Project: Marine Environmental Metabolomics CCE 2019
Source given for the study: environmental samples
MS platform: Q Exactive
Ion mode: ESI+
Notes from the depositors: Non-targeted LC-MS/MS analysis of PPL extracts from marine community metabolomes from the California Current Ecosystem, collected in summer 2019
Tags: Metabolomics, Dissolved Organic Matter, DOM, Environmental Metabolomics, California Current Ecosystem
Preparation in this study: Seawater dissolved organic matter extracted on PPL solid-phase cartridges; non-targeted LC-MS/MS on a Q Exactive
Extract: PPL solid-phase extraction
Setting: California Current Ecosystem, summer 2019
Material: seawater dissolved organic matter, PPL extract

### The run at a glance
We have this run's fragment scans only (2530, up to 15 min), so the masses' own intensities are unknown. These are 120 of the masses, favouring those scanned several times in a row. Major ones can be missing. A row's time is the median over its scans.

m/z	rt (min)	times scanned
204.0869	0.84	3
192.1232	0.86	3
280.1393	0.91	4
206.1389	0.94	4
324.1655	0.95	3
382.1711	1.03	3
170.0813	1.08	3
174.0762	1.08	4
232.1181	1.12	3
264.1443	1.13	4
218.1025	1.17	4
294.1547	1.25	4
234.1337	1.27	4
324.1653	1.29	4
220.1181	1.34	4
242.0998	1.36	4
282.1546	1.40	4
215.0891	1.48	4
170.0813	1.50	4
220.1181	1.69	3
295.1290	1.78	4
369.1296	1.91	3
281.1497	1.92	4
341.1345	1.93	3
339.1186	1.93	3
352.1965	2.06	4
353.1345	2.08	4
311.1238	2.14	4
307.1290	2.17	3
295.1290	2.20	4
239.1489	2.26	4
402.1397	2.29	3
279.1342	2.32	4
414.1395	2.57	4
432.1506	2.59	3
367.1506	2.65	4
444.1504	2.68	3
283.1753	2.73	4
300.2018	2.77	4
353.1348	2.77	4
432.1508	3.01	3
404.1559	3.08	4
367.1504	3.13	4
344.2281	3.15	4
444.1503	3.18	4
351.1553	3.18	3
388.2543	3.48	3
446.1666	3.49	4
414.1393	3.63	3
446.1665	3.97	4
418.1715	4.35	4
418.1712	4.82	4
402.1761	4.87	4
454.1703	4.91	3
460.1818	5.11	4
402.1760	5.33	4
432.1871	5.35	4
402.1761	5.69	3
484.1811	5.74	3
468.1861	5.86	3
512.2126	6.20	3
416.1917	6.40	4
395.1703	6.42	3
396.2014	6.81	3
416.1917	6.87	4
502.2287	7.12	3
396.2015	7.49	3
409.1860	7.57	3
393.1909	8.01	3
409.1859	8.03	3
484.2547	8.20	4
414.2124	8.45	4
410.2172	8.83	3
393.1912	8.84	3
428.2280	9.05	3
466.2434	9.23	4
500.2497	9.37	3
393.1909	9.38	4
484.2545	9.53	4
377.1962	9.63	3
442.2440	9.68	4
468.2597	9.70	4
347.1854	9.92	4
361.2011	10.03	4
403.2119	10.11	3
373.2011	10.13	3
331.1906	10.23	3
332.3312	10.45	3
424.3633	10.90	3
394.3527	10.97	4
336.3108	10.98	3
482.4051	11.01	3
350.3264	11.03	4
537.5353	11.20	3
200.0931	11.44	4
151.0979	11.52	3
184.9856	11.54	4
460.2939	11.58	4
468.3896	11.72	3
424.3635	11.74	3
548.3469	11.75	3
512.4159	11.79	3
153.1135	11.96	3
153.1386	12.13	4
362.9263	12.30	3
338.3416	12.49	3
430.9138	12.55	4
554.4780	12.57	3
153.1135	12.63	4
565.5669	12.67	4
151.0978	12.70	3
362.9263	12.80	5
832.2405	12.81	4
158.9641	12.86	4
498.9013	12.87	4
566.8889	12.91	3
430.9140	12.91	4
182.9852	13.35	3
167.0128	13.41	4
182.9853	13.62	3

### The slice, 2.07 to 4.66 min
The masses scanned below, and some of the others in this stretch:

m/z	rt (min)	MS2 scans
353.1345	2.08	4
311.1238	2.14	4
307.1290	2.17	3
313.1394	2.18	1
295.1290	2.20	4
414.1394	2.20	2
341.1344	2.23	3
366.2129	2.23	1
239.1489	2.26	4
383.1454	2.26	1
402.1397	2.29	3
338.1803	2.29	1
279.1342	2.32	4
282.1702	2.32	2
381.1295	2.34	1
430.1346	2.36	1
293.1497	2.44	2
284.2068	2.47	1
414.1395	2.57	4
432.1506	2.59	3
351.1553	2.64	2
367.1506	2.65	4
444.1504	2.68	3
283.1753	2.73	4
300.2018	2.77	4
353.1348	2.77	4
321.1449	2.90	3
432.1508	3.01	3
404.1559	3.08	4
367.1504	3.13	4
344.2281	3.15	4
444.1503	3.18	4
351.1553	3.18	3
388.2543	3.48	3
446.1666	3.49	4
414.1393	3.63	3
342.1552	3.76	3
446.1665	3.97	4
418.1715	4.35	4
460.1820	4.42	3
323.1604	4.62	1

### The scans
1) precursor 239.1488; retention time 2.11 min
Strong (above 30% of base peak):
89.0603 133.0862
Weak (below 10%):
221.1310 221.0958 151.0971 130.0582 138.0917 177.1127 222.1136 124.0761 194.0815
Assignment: [M+H]+ of C10H22O6, probably pentaethylene glycol, OCCOCCOCCOCCOCCO.
Peak assignments:
  m/z 89.0603 C4H9O2+ from *CCOCCO
  m/z 133.0862 C6H13O3+ from *CCOCCOCCO
  m/z 151.0971 C6H15O4+ from *OCCOCCOCCO
Possible structures for C10H22O6 [M+H]+ (probability):
  76% pentaethylene glycol, OCCOCCOCCOCCOCCO
  24% something else

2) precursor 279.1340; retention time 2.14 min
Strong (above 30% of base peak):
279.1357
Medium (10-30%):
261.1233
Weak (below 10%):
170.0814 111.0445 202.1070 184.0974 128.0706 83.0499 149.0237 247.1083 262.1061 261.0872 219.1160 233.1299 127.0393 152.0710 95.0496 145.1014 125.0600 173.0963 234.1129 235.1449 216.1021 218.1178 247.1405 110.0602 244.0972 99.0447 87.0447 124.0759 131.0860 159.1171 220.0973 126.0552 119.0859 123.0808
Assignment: The ion is C14H19N2O4+.
Peak assignments:
  m/z 83.0499 C5H7O+ (loss of C9H12N2O3)
  m/z 87.0447 C4H7O2+ (loss of C10H12N2O2)
  m/z 95.0496 C6H7O+ (loss of C8H12N2O3)
  m/z 99.0447 C5H7O2+ (loss of C9H12N2O2)
  m/z 110.0602 C6H8NO+ (loss of C8H11NO3)
  m/z 111.0445 C6H7O2+ (loss of C8H12N2O2)
  m/z 119.0859 C9H11+ (loss of C5H8N2O4)
  m/z 123.0808 C8H11O+ (loss of C6H8N2O3)
  m/z 124.0759 C7H10NO+ (loss of C7H9NO3)
  m/z 125.0600 C7H9O2+ (loss of C7H10N2O2)
  m/z 126.0552 C6H8NO2+ (loss of C8H11NO2)
  m/z 127.0393 C6H7O3+ (loss of C8H12N2O)
  m/z 128.0706 C6H10NO2+ (loss of C8H9NO2)
  m/z 131.0860 C10H11+ (loss of C4H8N2O4)
  m/z 145.1014 C11H13+ (loss of C3H6N2O4)
  m/z 149.0237 C8H5O3+ (loss of C6H14N2O)
  m/z 152.0710 C8H10NO2+ (loss of C6H9NO2)
  m/z 159.1171 C12H15+ (loss of C2H4N2O4)
  m/z 170.0814 C8H12NO3+ (loss of C6H7NO)
  m/z 173.0963 C12H13O+ (loss of C2H6N2O3)
  m/z 184.0974 C9H14NO3+ (loss of C5H5NO)
  m/z 216.1021 C13H14NO2+ (loss of CH5NO2)
  m/z 218.1178 C13H16NO2+ (loss of CH3NO2)
  m/z 220.0973 C12H14NO3+ (loss of C2H5NO)
  m/z 233.1299 C13H17N2O2+ (loss of CH2O2)
  m/z 234.1129 C13H16NO3+ (loss of CH3NO)
  m/z 235.1449 C13H19N2O2+ (loss of CO2)
  m/z 244.0972 C14H14NO3+ (loss of H2O + NH3)
  m/z 247.1083 C13H15N2O3+ (loss of CH4O)
  m/z 279.1357 C14H19N2O4+ precursor

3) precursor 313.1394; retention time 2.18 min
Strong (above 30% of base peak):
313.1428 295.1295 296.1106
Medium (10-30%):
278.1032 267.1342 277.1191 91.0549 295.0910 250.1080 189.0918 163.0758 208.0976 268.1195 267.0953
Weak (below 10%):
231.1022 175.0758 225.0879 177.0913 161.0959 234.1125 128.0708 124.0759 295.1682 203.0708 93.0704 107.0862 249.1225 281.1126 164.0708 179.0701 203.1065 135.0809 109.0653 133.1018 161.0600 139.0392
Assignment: Precursor loses H2O to 295.1295, H2O + NH3 to 278.1032, 2 H2O to 277.1191, CH2O2 to 267.1342. Small ions: 139.0392 C7H7O3+, 135.0809 C9H11O+, 133.1018 C10H13+, 128.0708 C6H10NO2+, 124.0759 C7H10NO+, 109.0653 C7H9O+, 107.0862 C8H11+, 93.0704 C7H9+, 91.0549 C7H7+.

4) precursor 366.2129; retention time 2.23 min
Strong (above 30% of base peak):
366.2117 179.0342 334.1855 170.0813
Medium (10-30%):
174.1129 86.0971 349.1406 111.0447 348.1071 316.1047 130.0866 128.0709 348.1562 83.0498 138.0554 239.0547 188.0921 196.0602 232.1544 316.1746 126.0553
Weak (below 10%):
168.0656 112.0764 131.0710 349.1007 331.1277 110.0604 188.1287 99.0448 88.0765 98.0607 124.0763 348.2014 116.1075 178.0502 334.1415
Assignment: Likely formula C16H31NO8 ([M+H]+, ion C16H32NO8+). This scan alone may not settle the call.
Peak assignments:
  m/z 83.0498 C5H7O+
  m/z 86.0971 C5H12N+
  m/z 88.0765 C4H10NO+
  m/z 98.0607 C5H8NO+
  m/z 99.0448 C5H7O2+
  m/z 110.0604 C6H8NO+
  m/z 111.0447 C6H7O2+
  m/z 112.0764 C6H10NO+
  m/z 116.1075 C6H14NO+
  m/z 124.0763 C7H10NO+
  m/z 126.0553 C6H8NO2+
  m/z 128.0709 C6H10NO2+
  m/z 130.0866 C6H12NO2+
  m/z 131.0710 C6H11O3+
  m/z 138.0554 C7H8NO2+
  m/z 168.0656 C8H10NO3+
  m/z 170.0813 C8H12NO3+
  m/z 174.1129 C8H16NO3+ (loss of C8H16O5)
  m/z 178.0502 C9H8NO3+
  m/z 179.0342 C9H7O4+
  m/z 188.0921 C8H14NO4+ (loss of C8H18O4)
  m/z 188.1287 C9H18NO3+ (loss of C7H14O5)
  m/z 196.0602 C9H10NO4+
  m/z 232.1544 C11H22NO4+ (loss of C5H10O4)
  m/z 366.2117 C16H32NO8+ precursor

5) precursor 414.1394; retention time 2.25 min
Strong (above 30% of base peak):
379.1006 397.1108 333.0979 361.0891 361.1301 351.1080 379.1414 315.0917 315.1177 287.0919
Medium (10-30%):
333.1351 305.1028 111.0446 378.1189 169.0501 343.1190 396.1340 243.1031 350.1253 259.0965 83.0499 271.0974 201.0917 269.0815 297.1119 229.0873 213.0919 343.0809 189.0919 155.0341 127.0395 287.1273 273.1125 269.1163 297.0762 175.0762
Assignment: The ion is C18H24NO10+.
Peak assignments:
  m/z 83.0499 C5H7O+
  m/z 111.0446 C6H7O2+
  m/z 127.0395 C6H7O3+
  m/z 155.0341 C7H7O4+
  m/z 169.0501 C8H9O4+
  m/z 175.0762 C11H11O2+
  m/z 189.0919 C12H13O2+
  m/z 201.0917 C13H13O2+
  m/z 213.0919 C14H13O2+
  m/z 229.0873 C14H13O3+ (loss of C4H11NO7)
  m/z 243.1031 C15H15O3+ (loss of C3H9NO7)
  m/z 269.0815 C16H13O4+
  m/z 271.0974 C16H15O4+
  m/z 273.1125 C16H17O4+ (loss of C2H7NO6)
  m/z 287.0919 C16H15O5+
  m/z 297.0762 C17H13O5+
  m/z 305.1028 C16H17O6+ (loss of C2H7NO4)
  m/z 333.0979 C17H17O7+
  m/z 350.1253 C17H20NO7+ (loss of CH2O2 + H2O)
  m/z 351.1080 C17H19O8+ (loss of CH5NO2)
  m/z 378.1189 C18H20NO8+ (loss of 2 H2O)

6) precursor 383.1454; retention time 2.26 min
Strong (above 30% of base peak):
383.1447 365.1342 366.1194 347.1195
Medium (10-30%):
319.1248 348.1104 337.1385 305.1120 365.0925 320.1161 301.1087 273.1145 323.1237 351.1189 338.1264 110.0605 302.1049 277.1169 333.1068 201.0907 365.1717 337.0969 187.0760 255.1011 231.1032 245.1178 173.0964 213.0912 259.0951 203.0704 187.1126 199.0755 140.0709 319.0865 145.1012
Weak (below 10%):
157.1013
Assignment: Tentative composition C17H23N2O8+.

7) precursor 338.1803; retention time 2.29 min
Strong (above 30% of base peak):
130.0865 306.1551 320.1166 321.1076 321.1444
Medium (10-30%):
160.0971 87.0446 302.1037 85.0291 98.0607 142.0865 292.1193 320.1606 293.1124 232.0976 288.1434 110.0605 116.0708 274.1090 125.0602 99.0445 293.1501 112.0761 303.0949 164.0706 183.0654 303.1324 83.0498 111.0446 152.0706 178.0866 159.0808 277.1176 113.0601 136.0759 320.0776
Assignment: Tentative composition C14H28NO8+. This scan alone may not settle the call.
Peak assignments:
  m/z 83.0498 C5H7O+
  m/z 85.0291 C4H5O2+
  m/z 87.0446 C4H7O2+
  m/z 98.0607 C5H8NO+
  m/z 99.0445 C5H7O2+
  m/z 110.0605 C6H8NO+
  m/z 111.0446 C6H7O2+
  m/z 112.0761 C6H10NO+
  m/z 113.0601 C6H9O2+
  m/z 116.0708 C5H10NO2+
  m/z 125.0602 C7H9O2+
  m/z 130.0865 C6H12NO2+
  m/z 136.0759 C8H10NO+
  m/z 142.0865 C7H12NO2+ (loss of C7H16O6)
  m/z 152.0706 C8H10NO2+
  m/z 159.0808 C11H11O+
  m/z 160.0971 C7H14NO3+ (loss of C7H14O5)
  m/z 164.0706 C9H10NO2+
  m/z 178.0866 C10H12NO2+
  m/z 183.0654 C9H11O4+
  m/z 306.1551 C13H24NO7+ (loss of CH4O)

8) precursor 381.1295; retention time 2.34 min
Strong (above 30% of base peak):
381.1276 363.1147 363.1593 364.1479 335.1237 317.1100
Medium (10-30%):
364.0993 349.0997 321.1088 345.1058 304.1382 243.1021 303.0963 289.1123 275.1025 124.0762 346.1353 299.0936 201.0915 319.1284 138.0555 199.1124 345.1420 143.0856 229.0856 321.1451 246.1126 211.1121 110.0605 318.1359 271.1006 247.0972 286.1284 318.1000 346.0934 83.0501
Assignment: Precursor loses H2O + NH3 to 346.0934, C2H4O2 to 321.1088. Small ions: 143.0856 C11H11+, 138.0555 C7H8NO2+, 124.0762 C7H10NO+, 110.0605 C6H8NO+.

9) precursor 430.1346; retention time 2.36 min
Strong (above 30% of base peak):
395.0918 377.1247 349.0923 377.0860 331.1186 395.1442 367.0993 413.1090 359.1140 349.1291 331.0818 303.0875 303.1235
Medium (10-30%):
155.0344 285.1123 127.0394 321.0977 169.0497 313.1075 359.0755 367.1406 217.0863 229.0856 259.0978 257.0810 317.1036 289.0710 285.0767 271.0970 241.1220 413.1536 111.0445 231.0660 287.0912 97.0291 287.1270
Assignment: Likely formula C18H20O11 ([M+NH4]+, ion C18H24NO11+).

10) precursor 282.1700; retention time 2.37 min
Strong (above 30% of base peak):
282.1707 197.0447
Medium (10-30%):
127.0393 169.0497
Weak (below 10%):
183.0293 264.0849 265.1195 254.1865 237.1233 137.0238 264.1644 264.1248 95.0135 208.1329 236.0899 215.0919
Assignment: The ion is C15H24NO4+.

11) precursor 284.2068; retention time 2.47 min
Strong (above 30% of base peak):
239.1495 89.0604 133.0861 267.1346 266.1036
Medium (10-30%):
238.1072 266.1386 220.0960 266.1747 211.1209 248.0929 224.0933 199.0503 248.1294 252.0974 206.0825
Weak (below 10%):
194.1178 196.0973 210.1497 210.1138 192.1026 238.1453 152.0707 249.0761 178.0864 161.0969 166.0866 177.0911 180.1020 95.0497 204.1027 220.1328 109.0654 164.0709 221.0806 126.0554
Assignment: Tentative composition C12H30NO6+.

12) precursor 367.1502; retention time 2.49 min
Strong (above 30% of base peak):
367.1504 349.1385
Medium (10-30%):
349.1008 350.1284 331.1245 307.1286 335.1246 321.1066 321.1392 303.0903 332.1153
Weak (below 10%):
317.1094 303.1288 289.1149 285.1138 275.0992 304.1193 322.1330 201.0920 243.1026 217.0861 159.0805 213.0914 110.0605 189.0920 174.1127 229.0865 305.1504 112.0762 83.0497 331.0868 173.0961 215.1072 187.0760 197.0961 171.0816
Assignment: Precursor loses CH4O to 335.1246, H2O + NH3 to 332.1153. Small ions: 112.0762 C6H10NO+, 110.0605 C6H8NO+, 83.0497 C5H7O+.

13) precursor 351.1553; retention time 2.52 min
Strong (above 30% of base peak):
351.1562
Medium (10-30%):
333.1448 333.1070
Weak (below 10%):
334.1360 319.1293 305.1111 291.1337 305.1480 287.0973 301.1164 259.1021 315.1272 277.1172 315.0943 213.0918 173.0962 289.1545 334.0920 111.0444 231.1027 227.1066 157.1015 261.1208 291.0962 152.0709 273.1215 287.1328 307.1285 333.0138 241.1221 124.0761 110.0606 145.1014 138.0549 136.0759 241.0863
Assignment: Tentative composition C17H23N2O6+.

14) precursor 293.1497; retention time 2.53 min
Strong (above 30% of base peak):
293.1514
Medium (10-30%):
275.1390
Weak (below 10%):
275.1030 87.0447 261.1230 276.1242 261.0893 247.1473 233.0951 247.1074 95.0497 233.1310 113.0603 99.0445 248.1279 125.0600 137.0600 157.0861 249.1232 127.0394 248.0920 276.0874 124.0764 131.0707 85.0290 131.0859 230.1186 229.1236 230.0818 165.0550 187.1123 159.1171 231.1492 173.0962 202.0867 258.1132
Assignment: The ion is C15H21N2O4+.
Peak assignments:
  m/z 85.0290 C4H5O2+
  m/z 87.0447 C4H7O2+
  m/z 95.0497 C6H7O+ (loss of C9H14N2O3)
  m/z 99.0445 C5H7O2+ (loss of C10H14N2O2)
  m/z 113.0603 C6H9O2+ (loss of C9H12N2O2)
  m/z 124.0764 C7H10NO+ (loss of C8H11NO3)
  m/z 125.0600 C7H9O2+ (loss of C8H12N2O2)
  m/z 127.0394 C6H7O3+ (loss of C9H14N2O)
  m/z 131.0707 C6H11O3+ (loss of C9H10N2O)
  m/z 131.0859 C10H11+ (loss of C5H10N2O4)
  m/z 137.0600 C8H9O2+ (loss of C7H12N2O2)
  m/z 157.0861 C8H13O3+ (loss of C7H8N2O)
  m/z 159.1171 C12H15+ (loss of C3H6N2O4)
  m/z 165.0550 C9H9O3+ (loss of C6H12N2O)
  m/z 173.0962 C12H13O+ (loss of C3H8N2O3)
  m/z 187.1123 C13H15O+ (loss of C2H6N2O3)
  m/z 202.0867 C12H12NO2+ (loss of C3H9NO2)
  m/z 230.0818 C13H12NO3+
  m/z 230.1186 C14H16NO2+ (loss of CH5NO2)
  m/z 231.1492 C14H19N2O+ (loss of CH2O3)
  m/z 248.0920 C13H14NO4+ (loss of C2H7N)
  m/z 258.1132 C15H16NO3+ (loss of H2O + NH3)
  m/z 276.1242 C15H18NO4+ (loss of NH3)
  m/z 293.1514 C15H21N2O4+ precursor

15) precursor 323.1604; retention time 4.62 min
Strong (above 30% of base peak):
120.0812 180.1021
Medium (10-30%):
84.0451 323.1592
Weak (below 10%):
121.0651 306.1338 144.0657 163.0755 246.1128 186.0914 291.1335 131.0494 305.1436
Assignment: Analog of 3-hydroxypentanoyl phenylalanine (CCC(O)CC(=O)NC(Cc1ccccc1)C(=O)O); mass difference +57.0215, +C2H3NO. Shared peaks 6, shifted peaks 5. That gives C16H22N2O5 ([M+H]+). The scaffold is a hypothesis.
Peak assignments:
  m/z 120.0812 C8H10N+
  m/z 121.0651 C8H9O+
  m/z 131.0494 C9H7O+ (loss of C7H16N2O4)
  m/z 144.0657 C6H10NO3+ (loss of C10H13NO2)
  m/z 163.0755 C10H11O2+ (loss of C6H12N2O3)
  m/z 180.1021 C10H14NO2+ (loss of C6H9NO3)
  m/z 323.1592 C16H23N2O5+ precursor

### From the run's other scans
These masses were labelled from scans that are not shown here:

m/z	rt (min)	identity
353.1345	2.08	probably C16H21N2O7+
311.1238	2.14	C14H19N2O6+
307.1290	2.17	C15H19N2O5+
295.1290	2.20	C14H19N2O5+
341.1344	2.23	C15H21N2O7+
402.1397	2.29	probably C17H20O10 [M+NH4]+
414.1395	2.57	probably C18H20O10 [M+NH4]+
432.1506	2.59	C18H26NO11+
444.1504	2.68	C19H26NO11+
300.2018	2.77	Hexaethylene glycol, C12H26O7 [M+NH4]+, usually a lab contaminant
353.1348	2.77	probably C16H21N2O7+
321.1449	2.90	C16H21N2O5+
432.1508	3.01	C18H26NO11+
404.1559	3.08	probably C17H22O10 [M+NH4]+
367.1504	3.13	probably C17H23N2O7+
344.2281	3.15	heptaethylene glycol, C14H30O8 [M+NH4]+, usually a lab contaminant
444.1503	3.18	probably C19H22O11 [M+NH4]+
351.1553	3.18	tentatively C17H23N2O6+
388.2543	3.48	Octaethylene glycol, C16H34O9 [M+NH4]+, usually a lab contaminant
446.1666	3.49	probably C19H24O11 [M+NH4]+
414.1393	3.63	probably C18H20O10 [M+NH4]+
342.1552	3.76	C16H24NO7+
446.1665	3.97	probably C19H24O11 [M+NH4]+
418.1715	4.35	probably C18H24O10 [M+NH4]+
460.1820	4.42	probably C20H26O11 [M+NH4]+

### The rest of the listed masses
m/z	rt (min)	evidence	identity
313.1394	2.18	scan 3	no label
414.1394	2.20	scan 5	C18H24NO10+
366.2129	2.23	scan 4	probably C16H31NO8 [M+H]+
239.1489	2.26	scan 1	likely pentaethylene glycol, C10H22O6 [M+H]+, usually a lab contaminant
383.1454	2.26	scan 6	tentatively C17H23N2O8+
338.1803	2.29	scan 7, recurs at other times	tentatively C14H28NO8+ (perhaps background, or a peak's tail)
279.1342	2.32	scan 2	C14H19N2O4+
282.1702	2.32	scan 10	probably C15H24NO4+
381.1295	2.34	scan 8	no label
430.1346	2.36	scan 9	probably C18H20O11 [M+NH4]+
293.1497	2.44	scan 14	C15H21N2O4+
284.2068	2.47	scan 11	tentatively C12H30NO6+
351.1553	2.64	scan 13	tentatively C17H23N2O6+
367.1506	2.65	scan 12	no label
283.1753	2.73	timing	probably [M+H]+ of the molecule that gives 300.2018 (Hexaethylene glycol), usually a lab contaminant
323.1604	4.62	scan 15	probably C16H22N2O5 [M+H]+

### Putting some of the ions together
- At 2.77 min, 2 masses probably come from one molecule, Hexaethylene glycol (C12H26O7), usually a lab contaminant: 300.2018 [M+NH4]+ and 283.1753 [M+H]+.